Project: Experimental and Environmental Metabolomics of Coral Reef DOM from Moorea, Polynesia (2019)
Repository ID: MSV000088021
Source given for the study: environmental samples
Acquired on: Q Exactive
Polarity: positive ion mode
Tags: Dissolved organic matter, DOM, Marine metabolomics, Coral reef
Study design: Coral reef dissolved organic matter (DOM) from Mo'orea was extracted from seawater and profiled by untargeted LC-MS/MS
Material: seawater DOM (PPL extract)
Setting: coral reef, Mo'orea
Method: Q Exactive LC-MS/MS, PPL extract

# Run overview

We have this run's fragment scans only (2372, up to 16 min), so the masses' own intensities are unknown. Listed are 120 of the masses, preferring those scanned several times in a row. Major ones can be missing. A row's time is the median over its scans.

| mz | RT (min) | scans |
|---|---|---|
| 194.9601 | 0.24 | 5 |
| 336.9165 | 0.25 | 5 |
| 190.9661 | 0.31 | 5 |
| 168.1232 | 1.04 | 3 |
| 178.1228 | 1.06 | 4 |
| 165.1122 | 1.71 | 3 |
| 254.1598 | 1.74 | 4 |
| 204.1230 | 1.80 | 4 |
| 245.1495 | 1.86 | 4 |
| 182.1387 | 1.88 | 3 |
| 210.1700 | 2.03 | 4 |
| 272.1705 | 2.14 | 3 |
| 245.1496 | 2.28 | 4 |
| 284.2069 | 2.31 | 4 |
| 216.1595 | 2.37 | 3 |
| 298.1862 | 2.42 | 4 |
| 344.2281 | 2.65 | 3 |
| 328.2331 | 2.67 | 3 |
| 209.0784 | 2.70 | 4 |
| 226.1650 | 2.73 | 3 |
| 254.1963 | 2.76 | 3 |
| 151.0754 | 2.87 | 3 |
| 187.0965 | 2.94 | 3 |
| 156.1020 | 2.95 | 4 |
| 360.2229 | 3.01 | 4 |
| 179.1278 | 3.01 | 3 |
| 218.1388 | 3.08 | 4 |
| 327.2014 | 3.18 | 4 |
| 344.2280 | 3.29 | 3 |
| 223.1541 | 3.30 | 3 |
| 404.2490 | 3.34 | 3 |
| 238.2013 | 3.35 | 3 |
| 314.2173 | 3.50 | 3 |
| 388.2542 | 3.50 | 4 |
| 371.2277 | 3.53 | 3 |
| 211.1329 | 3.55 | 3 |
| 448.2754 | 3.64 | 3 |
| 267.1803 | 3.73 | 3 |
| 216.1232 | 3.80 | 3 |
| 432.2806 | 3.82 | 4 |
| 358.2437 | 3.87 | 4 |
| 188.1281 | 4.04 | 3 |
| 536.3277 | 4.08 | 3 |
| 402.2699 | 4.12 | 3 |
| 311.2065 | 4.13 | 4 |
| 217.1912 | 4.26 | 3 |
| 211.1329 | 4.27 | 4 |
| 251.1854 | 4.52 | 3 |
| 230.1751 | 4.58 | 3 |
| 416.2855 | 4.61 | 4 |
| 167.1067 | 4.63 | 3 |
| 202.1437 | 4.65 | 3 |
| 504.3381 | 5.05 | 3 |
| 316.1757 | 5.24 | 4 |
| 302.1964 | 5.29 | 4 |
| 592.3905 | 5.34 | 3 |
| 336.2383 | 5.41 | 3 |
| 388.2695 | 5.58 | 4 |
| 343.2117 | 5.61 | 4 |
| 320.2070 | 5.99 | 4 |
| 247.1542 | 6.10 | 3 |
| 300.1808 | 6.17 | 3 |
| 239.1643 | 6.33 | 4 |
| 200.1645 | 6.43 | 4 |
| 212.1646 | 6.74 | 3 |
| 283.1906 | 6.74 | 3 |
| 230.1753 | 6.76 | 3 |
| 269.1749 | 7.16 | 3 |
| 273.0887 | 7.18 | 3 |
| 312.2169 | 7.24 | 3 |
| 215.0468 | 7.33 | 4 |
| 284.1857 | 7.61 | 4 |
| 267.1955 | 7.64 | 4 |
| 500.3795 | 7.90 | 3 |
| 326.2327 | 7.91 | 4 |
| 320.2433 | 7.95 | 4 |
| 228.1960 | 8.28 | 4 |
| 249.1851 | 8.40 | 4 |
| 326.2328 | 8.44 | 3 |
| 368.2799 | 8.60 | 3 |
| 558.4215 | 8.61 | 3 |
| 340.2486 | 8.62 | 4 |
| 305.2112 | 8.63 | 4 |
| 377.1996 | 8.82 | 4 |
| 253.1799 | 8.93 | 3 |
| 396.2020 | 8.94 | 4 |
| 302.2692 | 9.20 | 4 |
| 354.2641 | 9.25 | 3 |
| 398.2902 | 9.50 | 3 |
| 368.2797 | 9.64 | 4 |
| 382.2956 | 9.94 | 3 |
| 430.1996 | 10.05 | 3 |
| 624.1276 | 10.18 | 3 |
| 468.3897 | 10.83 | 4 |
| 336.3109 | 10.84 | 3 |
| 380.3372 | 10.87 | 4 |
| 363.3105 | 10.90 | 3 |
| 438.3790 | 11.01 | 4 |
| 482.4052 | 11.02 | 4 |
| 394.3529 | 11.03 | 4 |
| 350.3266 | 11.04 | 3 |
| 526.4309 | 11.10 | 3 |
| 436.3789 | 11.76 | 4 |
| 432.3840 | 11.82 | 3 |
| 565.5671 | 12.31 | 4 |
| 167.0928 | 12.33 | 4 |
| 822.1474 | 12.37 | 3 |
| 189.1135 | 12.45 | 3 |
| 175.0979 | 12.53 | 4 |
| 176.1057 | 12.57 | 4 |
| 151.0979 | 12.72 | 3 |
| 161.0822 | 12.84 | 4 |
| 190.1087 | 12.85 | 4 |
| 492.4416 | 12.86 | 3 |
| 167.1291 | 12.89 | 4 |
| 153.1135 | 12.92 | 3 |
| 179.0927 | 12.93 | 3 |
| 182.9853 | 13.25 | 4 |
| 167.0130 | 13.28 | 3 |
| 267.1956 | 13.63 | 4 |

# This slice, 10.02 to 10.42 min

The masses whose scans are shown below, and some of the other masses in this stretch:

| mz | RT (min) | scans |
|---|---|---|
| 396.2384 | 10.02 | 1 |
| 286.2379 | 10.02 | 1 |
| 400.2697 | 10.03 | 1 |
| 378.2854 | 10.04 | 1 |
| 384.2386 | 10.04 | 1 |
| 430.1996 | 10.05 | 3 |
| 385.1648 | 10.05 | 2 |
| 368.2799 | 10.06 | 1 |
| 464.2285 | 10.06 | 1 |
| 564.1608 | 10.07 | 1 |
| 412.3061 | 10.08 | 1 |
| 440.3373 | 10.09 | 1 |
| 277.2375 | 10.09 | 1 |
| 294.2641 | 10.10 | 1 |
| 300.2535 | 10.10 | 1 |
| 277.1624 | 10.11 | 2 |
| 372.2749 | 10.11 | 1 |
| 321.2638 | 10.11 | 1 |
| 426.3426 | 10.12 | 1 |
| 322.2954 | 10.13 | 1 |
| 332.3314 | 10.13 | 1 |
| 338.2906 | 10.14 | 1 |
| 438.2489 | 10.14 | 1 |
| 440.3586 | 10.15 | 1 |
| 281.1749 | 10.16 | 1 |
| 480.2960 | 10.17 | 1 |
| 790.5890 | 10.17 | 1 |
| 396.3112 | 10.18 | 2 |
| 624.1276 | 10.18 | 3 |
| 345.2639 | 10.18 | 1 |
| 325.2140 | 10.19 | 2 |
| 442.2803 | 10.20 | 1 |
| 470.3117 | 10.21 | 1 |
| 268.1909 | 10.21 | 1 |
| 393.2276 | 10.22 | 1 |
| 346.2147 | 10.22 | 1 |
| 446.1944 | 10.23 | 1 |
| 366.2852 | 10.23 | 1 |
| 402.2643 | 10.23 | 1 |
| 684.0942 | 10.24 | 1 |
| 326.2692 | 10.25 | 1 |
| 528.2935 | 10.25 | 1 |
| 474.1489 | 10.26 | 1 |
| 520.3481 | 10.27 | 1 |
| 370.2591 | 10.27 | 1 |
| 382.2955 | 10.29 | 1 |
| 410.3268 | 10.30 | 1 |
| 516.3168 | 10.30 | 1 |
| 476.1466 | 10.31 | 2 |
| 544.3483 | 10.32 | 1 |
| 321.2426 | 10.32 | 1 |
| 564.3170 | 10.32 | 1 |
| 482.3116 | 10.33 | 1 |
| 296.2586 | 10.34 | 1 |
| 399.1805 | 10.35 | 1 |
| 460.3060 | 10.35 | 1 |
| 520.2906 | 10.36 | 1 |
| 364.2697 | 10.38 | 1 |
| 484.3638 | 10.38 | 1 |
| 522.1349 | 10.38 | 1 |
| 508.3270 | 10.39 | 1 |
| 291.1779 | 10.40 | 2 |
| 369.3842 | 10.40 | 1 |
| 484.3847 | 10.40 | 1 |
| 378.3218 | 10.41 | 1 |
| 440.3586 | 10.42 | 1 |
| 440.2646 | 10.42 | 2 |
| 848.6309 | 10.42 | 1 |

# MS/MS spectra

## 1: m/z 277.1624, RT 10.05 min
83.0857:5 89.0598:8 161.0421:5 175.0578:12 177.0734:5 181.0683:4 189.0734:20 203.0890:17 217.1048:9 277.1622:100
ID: Ion formula probably C17H25OS+. A better scan would help confirm this. Estimated probability 0.90.
Assigned peaks: m/z 277.1622 precursor; m/z 217.1048 C14H17S+ (C3H8O lost); m/z 203.0890 C13H15S+ (C4H10O lost); m/z 189.0734 C12H13S+ (C5H12O lost); m/z 181.0683 C10H13OS+ (C7H12 lost); m/z 177.0734 C11H13S+; m/z 175.0578 C11H11S+; m/z 161.0421 C10H9S+; m/z 83.0857 C6H11+

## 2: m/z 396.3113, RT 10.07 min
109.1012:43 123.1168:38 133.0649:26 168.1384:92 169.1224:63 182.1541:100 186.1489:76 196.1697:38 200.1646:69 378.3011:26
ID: Ion formula probably C23H42NO4+. A better scan would help confirm this. Estimated probability 0.87.
Assigned peaks: m/z 378.3011 C23H40NO3+ (H2O lost); m/z 200.1646 C11H22NO2+; m/z 196.1697 C12H22NO+; m/z 186.1489 C10H20NO2+; m/z 182.1541 C11H20NO+; m/z 169.1224 C10H17O2+; m/z 168.1384 C10H18NO+; m/z 133.0649 C9H9O+; m/z 123.1168 C9H15+; m/z 109.1012 C8H13+

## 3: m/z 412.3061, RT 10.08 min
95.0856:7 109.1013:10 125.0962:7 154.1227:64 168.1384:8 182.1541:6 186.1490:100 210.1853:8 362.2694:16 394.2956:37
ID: Ion C23H42NO5+, likely [M+H]+ of C23H41NO5; structure open. Estimated probability 0.96.
Assigned peaks: m/z 394.2956 C23H40NO4+ (H2O lost); m/z 362.2694 C22H36NO3+; m/z 210.1853 C13H24NO+; m/z 186.1490 C10H20NO2+; m/z 182.1541 C11H20NO+; m/z 168.1384 C10H18NO+; m/z 154.1227 C9H16NO+; m/z 125.0962 C8H13O+; m/z 109.1013 C8H13+; m/z 95.0856 C7H11+

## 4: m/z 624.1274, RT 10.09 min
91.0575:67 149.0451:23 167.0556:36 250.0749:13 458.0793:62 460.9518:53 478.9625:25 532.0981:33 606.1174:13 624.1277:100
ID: Mass differences fit H2O to 606.1174.

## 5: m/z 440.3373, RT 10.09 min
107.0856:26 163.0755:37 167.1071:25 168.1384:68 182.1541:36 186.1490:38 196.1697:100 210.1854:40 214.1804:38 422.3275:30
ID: Ion formula probably C25H46NO5+. Estimated probability 0.89.
Assigned peaks: m/z 422.3275 C25H44NO4+ (H2O lost); m/z 214.1804 C12H24NO2+; m/z 210.1854 C13H24NO+; m/z 196.1697 C12H22NO+; m/z 186.1490 C10H20NO2+; m/z 182.1541 C11H20NO+; m/z 168.1384 C10H18NO+; m/z 167.1071 C10H15O2+; m/z 163.0755 C10H11O2+; m/z 107.0856 C8H11+

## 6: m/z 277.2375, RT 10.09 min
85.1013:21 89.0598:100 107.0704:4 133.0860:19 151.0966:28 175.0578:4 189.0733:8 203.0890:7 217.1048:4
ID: Likely 2-[2-(2-nonoxyethoxy)ethoxy]ethanol, CCCCCCCCCOCCOCCOCCO (C15H32O4, [M+H]+). Estimated probability 0.73. Likely class: Organooxygen compounds.
Assigned peaks: m/z 151.0966 C6H15O4+ (*OCCOCCOCCO); m/z 85.1013 C6H13+ (*CCCCCC)
Structure candidates for C15H32O4 [M+H]+, most likely first: 2-[2-(2-nonoxyethoxy)ethoxy]ethanol, CCCCCCCCCOCCOCCOCCO (73%); 2-[2-[2-(2-methyloctoxy)ethoxy]ethoxy]ethanol, CCCCCCC(C)COCCOCCOCCO (3%); something else (24%)

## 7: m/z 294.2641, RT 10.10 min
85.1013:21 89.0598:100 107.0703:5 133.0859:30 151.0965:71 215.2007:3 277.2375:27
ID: Appears at about the same time as scan 6, and the two masses fit one molecule, C15H32O4, as [M+H]+ there and [M+NH4]+ here. The ion is then C15H36NO4+.
Assigned peaks: m/z 277.2375 C15H33O4+ (NH3 lost); m/z 151.0965 C6H15O4+; m/z 107.0703 C4H11O3+; m/z 85.1013 C6H13+
Structure candidates for C15H32O4 [M+NH4]+, most likely first: 2-[2-(2-nonoxyethoxy)ethoxy]ethanol, CCCCCCCCCOCCOCCOCCO (45%); 2-[2-[2-(7-methyloctoxy)ethoxy]ethoxy]ethanol, CC(C)CCCCCCOCCOCCOCCO (4%); something else (51%)

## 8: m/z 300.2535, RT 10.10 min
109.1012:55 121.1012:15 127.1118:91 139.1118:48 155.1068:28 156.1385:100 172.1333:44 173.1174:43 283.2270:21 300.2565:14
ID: Composition C17H34NO3+; not identified further. Estimated probability 0.99.
Assigned peaks: m/z 300.2565 precursor; m/z 283.2270 C17H31O3+ (NH3 lost); m/z 173.1174 C9H17O3+; m/z 172.1333 C9H18NO2+; m/z 156.1385 C9H18NO+; m/z 155.1068 C9H15O2+; m/z 139.1118 C9H15O+; m/z 127.1118 C8H15O+; m/z 121.1012 C9H13+; m/z 109.1012 C8H13+

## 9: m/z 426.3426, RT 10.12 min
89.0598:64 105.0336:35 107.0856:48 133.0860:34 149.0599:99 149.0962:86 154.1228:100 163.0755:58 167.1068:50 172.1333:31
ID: Composition C21H48NO7+; not identified further. Estimated probability 0.99. Likely class: Organooxygen compounds.
Assigned peaks: m/z 172.1333 C9H18NO2+; m/z 167.1068 C10H15O2+; m/z 163.0755 C10H11O2+; m/z 154.1228 C9H16NO+; m/z 149.0962 C10H13O+; m/z 149.0599 C9H9O2+; m/z 133.0860 C6H13O3+; m/z 107.0856 C8H11+; m/z 105.0336 C7H5O+; m/z 89.0598 C4H9O2+

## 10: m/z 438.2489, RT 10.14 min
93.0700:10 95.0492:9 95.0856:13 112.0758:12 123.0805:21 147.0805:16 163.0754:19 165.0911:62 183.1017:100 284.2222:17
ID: Ion C23H36NO7+, likely [M+NH4]+ of C23H32O7; structure open. Estimated probability 0.93.
Assigned peaks: m/z 284.2222 C16H30NO3+; m/z 183.1017 C10H15O3+; m/z 165.0911 C10H13O2+; m/z 163.0754 C10H11O2+; m/z 147.0805 C10H11O+; m/z 123.0805 C8H11O+; m/z 95.0856 C7H11+; m/z 95.0492 C6H7O+; m/z 93.0700 C7H9+

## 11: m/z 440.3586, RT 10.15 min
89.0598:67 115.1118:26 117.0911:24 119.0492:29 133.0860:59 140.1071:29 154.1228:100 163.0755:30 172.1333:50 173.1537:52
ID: Composition C22H50NO7+; not identified further. Estimated probability 0.96. Likely class: Organooxygen compounds. A better scan would help confirm this.
Assigned peaks: m/z 173.1537 C10H21O2+; m/z 172.1333 C9H18NO2+; m/z 163.0755 C10H11O2+; m/z 154.1228 C9H16NO+; m/z 133.0860 C6H13O3+; m/z 119.0492 C8H7O+; m/z 117.0911 C6H13O2+; m/z 115.1118 C7H15O+; m/z 89.0598 C4H9O2+

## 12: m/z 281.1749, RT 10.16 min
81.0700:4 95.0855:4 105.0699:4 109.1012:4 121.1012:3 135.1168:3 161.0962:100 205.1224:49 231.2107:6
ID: Ion C16H25O4+, likely [M+H]+ of C16H24O4; structure open. Estimated probability 1.00.
Assigned peaks: m/z 205.1224 C13H17O2+ (C3H8O2 lost); m/z 161.0962 C11H13O+; m/z 105.0699 C8H9+; m/z 95.0855 C7H11+
Structure candidates for C16H24O4 [M+H]+, most likely first: COCCOCCOC(=O)c1ccc(C(C)(C)C)cc1 (in silico) (18%); something else (82%)

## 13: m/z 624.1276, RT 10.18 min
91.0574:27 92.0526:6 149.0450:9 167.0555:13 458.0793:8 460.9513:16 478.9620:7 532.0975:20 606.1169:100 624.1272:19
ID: Mass differences fit H2O to 606.1169. Low-mass fragments fit 149.0450 C5H9O5+.

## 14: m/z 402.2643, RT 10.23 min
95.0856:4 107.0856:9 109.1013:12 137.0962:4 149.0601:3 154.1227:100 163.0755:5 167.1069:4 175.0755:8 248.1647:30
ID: Ion formula probably C24H36NO4+. Estimated probability 0.59.
Assigned peaks: m/z 248.1647 C15H22NO2+; m/z 175.0755 C11H11O2+; m/z 163.0755 C10H11O2+; m/z 154.1227 C9H16NO+; m/z 109.1013 C8H13+; m/z 107.0856 C8H11+; m/z 95.0856 C7H11+

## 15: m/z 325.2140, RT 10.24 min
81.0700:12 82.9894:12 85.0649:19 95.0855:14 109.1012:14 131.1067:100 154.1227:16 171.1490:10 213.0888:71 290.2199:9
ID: Low-mass fragments fit 171.1490 C9H19N2O+, 154.1227 C9H16NO+, 131.1067 C7H15O2+, 109.1012 C8H13+, 95.0855 C7H11+, 85.0649 C5H9O+, 81.0700 C6H9+.

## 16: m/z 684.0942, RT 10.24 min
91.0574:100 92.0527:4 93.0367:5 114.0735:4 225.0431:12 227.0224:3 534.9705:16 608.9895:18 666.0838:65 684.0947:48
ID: Formula only (level 4): C20H20F3N9O13S, [M+H]+.
Assigned peaks: m/z 684.0947 precursor; m/z 666.0838 C20H19F3N9O12S+ (H2O lost); m/z 93.0367 C3H9OS+; m/z 92.0527 C3H10NS+; m/z 91.0574 C4H11S+

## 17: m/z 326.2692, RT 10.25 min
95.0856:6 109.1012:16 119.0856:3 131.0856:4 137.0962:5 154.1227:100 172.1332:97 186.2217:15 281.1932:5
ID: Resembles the [M+H]+ spectrum of GABA-C10:0 (CCCCCCCCCC(=O)NCCCC(=O)O, m/z 258.2064); the precursor differs by +C5H8. 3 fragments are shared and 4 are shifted. So [M+H]+ of C19H35NO3. The link is tentative.
Assigned peaks: m/z 172.1332 C9H18NO2+; m/z 154.1227 C9H16NO+; m/z 137.0962 C9H13O+; m/z 95.0856 C7H11+

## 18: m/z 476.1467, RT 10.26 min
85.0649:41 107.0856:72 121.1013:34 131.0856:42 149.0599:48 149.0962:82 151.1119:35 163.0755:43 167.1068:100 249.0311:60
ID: Low-mass fragments fit 167.1068 C10H15O2+, 151.1119 C10H15O+, 149.0962 C10H13O+, 131.0856 C10H11+, 121.1013 C9H13+, 107.0856 C8H11+, 85.0649 C5H9O+. Formula candidates: C23H27NO8P+, score 0.29.

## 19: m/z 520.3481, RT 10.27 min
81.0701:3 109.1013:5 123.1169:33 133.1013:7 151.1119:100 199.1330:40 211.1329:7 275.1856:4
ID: Ion C26H50NO9+, likely [M+NH4]+ of C26H46O9; structure open. Estimated probability 0.97.
Assigned peaks: m/z 275.1856 C14H27O5+; m/z 211.1329 C12H19O3+; m/z 199.1330 C11H19O3+; m/z 151.1119 C10H15O+; m/z 133.1013 C10H13+; m/z 123.1169 C9H15+; m/z 109.1013 C8H13+

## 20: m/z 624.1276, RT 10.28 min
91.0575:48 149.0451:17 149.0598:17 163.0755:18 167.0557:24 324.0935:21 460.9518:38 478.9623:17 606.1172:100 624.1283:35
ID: Mass differences fit H2O to 606.1172.

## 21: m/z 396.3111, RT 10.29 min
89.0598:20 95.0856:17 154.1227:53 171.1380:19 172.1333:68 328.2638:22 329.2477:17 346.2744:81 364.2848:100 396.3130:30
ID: Composition C23H42NO4+; not identified further. Estimated probability 0.99.
Assigned peaks: m/z 396.3130 precursor; m/z 364.2848 C22H38NO3+ (CH4O lost); m/z 346.2744 C22H36NO2+; m/z 329.2477 C22H33O2+; m/z 328.2638 C22H34NO+; m/z 172.1333 C9H18NO2+; m/z 171.1380 C10H19O2+; m/z 154.1227 C9H16NO+; m/z 95.0856 C7H11+

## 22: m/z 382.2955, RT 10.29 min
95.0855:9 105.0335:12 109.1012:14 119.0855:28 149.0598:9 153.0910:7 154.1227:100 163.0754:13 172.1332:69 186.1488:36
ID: Composition C22H40NO4+; not identified further. Estimated probability 0.99.
Assigned peaks: m/z 186.1488 C10H20NO2+; m/z 172.1332 C9H18NO2+; m/z 163.0754 C10H11O2+; m/z 154.1227 C9H16NO+; m/z 153.0910 C9H13O2+; m/z 149.0598 C9H9O2+; m/z 119.0855 C9H11+; m/z 109.1012 C8H13+; m/z 105.0335 C7H5O+; m/z 95.0855 C7H11+

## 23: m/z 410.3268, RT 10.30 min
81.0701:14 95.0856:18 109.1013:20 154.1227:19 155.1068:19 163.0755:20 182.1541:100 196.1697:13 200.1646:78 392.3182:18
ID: Composition C24H44NO4+; not identified further. Estimated probability 0.91.
Assigned peaks: m/z 200.1646 C11H22NO2+; m/z 196.1697 C12H22NO+; m/z 182.1541 C11H20NO+; m/z 163.0755 C10H11O2+; m/z 155.1068 C9H15O2+; m/z 154.1227 C9H16NO+; m/z 109.1013 C8H13+; m/z 95.0856 C7H11+; m/z 81.0701 C6H9+

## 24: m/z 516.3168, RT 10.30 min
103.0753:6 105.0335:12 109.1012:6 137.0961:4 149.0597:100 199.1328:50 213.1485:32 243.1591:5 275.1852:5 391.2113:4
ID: Ion formula probably C26H46NO9+. Estimated probability 0.77.
Assigned peaks: m/z 275.1852 C14H27O5+; m/z 243.1591 C13H23O4+; m/z 213.1485 C12H21O3+; m/z 199.1328 C11H19O3+; m/z 149.0597 C9H9O2+; m/z 109.1012 C8H13+; m/z 105.0335 C7H5O+; m/z 103.0753 C5H11O2+

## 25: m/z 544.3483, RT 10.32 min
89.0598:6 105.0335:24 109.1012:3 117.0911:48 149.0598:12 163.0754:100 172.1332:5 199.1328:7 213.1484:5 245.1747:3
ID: Ion formula probably C28H50NO9+. Estimated probability 0.54.
Assigned peaks: m/z 213.1484 C12H21O3+; m/z 199.1328 C11H19O3+; m/z 172.1332 C9H18NO2+; m/z 163.0754 C10H11O2+; m/z 149.0598 C9H9O2+; m/z 117.0911 C6H13O2+; m/z 105.0335 C7H5O+; m/z 89.0598 C4H9O2+

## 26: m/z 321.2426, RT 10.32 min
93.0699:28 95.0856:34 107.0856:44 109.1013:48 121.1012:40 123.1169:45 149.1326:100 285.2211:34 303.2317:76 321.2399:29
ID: Ion C20H33O3+, likely [M+H]+ of C20H32O3; structure open. Estimated probability 0.84. Likely class: Prenol lipids.
Assigned peaks: m/z 321.2399 precursor; m/z 303.2317 C20H31O2+ (H2O lost); m/z 285.2211 C20H29O+ (2 H2O lost); m/z 149.1326 C11H17+; m/z 123.1169 C9H15+; m/z 121.1012 C9H13+; m/z 109.1013 C8H13+; m/z 107.0856 C8H11+; m/z 95.0856 C7H11+; m/z 93.0699 C7H9+

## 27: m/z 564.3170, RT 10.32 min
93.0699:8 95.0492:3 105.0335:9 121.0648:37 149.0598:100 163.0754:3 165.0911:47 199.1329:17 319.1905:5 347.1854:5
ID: Ion formula probably C30H46NO9+. Estimated probability 0.81.
Assigned peaks: m/z 347.1854 C20H27O5+; m/z 319.1905 C19H27O4+; m/z 199.1329 C11H19O3+; m/z 165.0911 C10H13O2+; m/z 149.0598 C9H9O2+; m/z 121.0648 C8H9O+; m/z 105.0335 C7H5O+; m/z 93.0699 C7H9+

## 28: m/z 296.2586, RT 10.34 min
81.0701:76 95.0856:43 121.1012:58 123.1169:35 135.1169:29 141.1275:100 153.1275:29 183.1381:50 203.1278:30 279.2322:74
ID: Composition C18H34NO2+; not identified further. Estimated probability 1.00.
Assigned peaks: m/z 279.2322 C18H31O2+ (NH3 lost); m/z 183.1381 C11H19O2+; m/z 153.1275 C10H17O+; m/z 141.1275 C9H17O+; m/z 135.1169 C10H15+; m/z 123.1169 C9H15+; m/z 121.1012 C9H13+; m/z 95.0856 C7H11+; m/z 81.0701 C6H9+

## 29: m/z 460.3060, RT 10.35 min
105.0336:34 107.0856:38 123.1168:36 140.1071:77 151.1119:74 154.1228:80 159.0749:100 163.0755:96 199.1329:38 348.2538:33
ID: Composition C27H42NO5+; not identified further. Estimated probability 0.96.
Assigned peaks: m/z 348.2538 C21H34NO3+; m/z 199.1329 C11H19O3+; m/z 163.0755 C10H11O2+; m/z 154.1228 C9H16NO+; m/z 151.1119 C10H15O+; m/z 140.1071 C8H14NO+; m/z 123.1168 C9H15+; m/z 107.0856 C8H11+; m/z 105.0336 C7H5O+

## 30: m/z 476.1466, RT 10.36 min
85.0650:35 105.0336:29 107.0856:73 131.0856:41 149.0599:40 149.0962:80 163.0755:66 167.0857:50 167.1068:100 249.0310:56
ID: Low-mass fragments fit 167.1068 C10H15O2+, 149.0962 C10H13O+, 131.0856 C10H11+, 107.0856 C8H11+, 85.0650 C5H9O+. Formula candidates: C23H27NO8P+, score 0.19.

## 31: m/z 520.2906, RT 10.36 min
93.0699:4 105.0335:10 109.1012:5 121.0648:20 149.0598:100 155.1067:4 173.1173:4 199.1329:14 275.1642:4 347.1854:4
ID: Ion formula probably C28H42NO8+. Estimated probability 0.63.
Assigned peaks: m/z 347.1854 C20H27O5+; m/z 199.1329 C11H19O3+; m/z 173.1173 C9H17O3+; m/z 149.0598 C9H9O2+; m/z 121.0648 C8H9O+; m/z 109.1012 C8H13+; m/z 105.0335 C7H5O+

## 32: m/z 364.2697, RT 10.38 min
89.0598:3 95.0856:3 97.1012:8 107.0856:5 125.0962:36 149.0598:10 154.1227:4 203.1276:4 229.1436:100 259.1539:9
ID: Ion C18H38NO6+, likely [M+NH4]+ of C18H34O6; structure open. Much of the strong signal is not assigned to this ion.

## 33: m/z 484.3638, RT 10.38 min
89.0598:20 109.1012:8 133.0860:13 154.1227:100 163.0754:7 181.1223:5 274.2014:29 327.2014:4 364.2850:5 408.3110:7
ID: Ion C27H50NO6+, likely [M+H]+ of C27H49NO6; structure open. A better scan would help confirm this. Estimated probability 0.80.
Assigned peaks: m/z 408.3110 C24H42NO4+ (C3H8O2 lost); m/z 364.2850 C22H38NO3+; m/z 274.2014 C14H28NO4+; m/z 181.1223 C11H17O2+; m/z 163.0754 C10H11O2+; m/z 154.1227 C9H16NO+; m/z 109.1012 C8H13+

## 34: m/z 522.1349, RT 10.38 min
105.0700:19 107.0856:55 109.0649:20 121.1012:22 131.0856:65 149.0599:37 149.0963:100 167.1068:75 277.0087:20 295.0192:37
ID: Low-mass fragments fit 167.1068 C10H15O2+, 149.0963 C10H13O+, 131.0856 C10H11+, 121.1012 C9H13+, 109.0649 C7H9O+, 107.0856 C8H11+, 105.0700 C8H9+.

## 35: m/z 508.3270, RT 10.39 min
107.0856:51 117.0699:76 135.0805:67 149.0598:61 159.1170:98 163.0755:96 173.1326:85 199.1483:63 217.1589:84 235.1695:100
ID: Ion formula probably C28H46NO7+. Estimated probability 0.86.
Assigned peaks: m/z 235.1695 C15H23O2+; m/z 217.1589 C15H21O+; m/z 199.1483 C15H19+; m/z 173.1326 C13H17+; m/z 163.0755 C10H11O2+; m/z 159.1170 C12H15+; m/z 149.0598 C9H9O2+; m/z 135.0805 C9H11O+; m/z 117.0699 C9H9+; m/z 107.0856 C8H11+

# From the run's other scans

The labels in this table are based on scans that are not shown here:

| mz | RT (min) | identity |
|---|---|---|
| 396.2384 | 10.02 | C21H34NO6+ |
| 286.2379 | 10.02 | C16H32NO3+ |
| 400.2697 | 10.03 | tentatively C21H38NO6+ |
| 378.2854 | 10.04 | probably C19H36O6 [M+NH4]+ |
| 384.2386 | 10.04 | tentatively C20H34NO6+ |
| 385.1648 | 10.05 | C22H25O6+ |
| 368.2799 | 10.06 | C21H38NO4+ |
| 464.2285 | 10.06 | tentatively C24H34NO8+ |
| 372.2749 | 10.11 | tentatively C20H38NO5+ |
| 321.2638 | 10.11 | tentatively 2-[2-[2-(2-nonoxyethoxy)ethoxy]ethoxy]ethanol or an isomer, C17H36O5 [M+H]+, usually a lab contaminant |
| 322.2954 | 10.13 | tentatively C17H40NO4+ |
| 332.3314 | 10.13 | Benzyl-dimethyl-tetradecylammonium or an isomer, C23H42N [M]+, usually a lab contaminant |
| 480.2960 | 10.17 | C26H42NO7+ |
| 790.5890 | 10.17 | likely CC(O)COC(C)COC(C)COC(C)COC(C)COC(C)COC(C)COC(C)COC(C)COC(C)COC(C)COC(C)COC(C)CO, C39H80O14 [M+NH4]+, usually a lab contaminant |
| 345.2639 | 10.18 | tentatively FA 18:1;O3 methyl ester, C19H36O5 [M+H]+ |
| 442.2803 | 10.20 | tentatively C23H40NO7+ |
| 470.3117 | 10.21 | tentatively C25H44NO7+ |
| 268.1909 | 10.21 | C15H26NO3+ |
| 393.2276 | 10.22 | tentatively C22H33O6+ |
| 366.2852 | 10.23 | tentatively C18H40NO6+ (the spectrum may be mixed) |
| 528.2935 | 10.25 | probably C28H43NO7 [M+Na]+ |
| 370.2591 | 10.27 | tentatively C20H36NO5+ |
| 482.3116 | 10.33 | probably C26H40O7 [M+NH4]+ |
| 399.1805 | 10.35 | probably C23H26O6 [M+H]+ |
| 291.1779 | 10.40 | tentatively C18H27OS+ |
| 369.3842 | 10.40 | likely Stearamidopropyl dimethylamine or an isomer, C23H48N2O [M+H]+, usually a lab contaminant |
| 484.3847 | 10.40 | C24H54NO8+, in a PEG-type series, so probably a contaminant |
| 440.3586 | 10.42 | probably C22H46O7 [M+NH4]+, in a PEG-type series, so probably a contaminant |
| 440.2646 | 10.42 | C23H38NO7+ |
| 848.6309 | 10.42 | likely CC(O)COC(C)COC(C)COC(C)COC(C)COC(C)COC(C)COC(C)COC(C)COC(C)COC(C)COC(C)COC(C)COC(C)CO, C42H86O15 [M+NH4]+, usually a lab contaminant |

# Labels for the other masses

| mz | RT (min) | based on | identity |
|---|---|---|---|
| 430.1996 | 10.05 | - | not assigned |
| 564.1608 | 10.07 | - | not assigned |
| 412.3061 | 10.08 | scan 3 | probably C23H41NO5 [M+H]+ |
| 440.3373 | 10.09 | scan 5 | tentatively C25H46NO5+ |
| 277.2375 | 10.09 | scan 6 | likely 2-[2-(2-nonoxyethoxy)ethoxy]ethanol, C15H32O4 [M+H]+, usually a lab contaminant |
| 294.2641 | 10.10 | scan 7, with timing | probably [M+NH4]+ of the molecule that gives 277.2375 (likely 2-[2-(2-nonoxyethoxy)ethoxy]ethanol), usually a lab contaminant |
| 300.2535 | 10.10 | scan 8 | C17H34NO3+ |
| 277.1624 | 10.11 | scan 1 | tentatively C17H25OS+ |
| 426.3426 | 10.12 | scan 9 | C21H48NO7+ |
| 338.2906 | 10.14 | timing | probably [M+NH4]+ of the molecule that gives 321.2638 (C17H36O5), usually a lab contaminant |
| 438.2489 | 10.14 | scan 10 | probably C23H32O7 [M+NH4]+ |
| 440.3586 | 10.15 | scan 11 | probably C22H50NO7+, in a PEG-type series, so probably a contaminant |
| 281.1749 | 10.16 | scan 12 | probably C16H24O4 [M+H]+ |
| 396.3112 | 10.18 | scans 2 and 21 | tentatively C23H42NO4+ |
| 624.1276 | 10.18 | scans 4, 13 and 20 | not assigned |
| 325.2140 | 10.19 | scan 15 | not assigned |
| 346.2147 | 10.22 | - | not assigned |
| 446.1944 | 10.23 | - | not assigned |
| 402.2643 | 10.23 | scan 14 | tentatively C24H36NO4+ |
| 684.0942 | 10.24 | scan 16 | probably C20H20F3N9O13S [M+H]+ |
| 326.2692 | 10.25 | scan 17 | probably C19H35NO3 [M+H]+ |
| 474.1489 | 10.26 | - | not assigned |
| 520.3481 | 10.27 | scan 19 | probably C26H46O9 [M+NH4]+ |
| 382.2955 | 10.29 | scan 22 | C22H40NO4+ |
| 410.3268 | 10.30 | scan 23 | C24H44NO4+ |
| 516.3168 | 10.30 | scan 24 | tentatively C26H46NO9+ |
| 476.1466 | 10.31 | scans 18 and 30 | not assigned |
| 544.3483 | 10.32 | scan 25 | tentatively C28H50NO9+ |
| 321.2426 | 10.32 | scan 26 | probably C20H32O3 [M+H]+ |
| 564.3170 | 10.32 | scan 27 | tentatively C30H46NO9+ |
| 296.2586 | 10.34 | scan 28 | C18H34NO2+ |
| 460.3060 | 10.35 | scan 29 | C27H42NO5+ |
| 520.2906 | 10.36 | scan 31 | tentatively C28H42NO8+ |
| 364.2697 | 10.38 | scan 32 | probably C18H34O6 [M+NH4]+ (the spectrum may be mixed) |
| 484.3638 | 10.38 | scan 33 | probably C27H49NO6 [M+H]+ |
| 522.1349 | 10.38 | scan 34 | not assigned |
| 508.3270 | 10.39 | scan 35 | tentatively C28H46NO7+ |
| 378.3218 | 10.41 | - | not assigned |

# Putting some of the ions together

- At 10.09 min, 2 masses probably come from one molecule, likely 2-[2-(2-nonoxyethoxy)ethoxy]ethanol (C15H32O4), usually a lab contaminant: 277.2375 [M+H]+ and 294.2641 [M+NH4]+.
- At 10.11 min, 2 masses probably come from one molecule, tentatively 2-[2-[2-(2-nonoxyethoxy)ethoxy]ethoxy]ethanol or an isomer (C17H36O5), usually a lab contaminant: 321.2638 [M+H]+ and 338.2906 [M+NH4]+.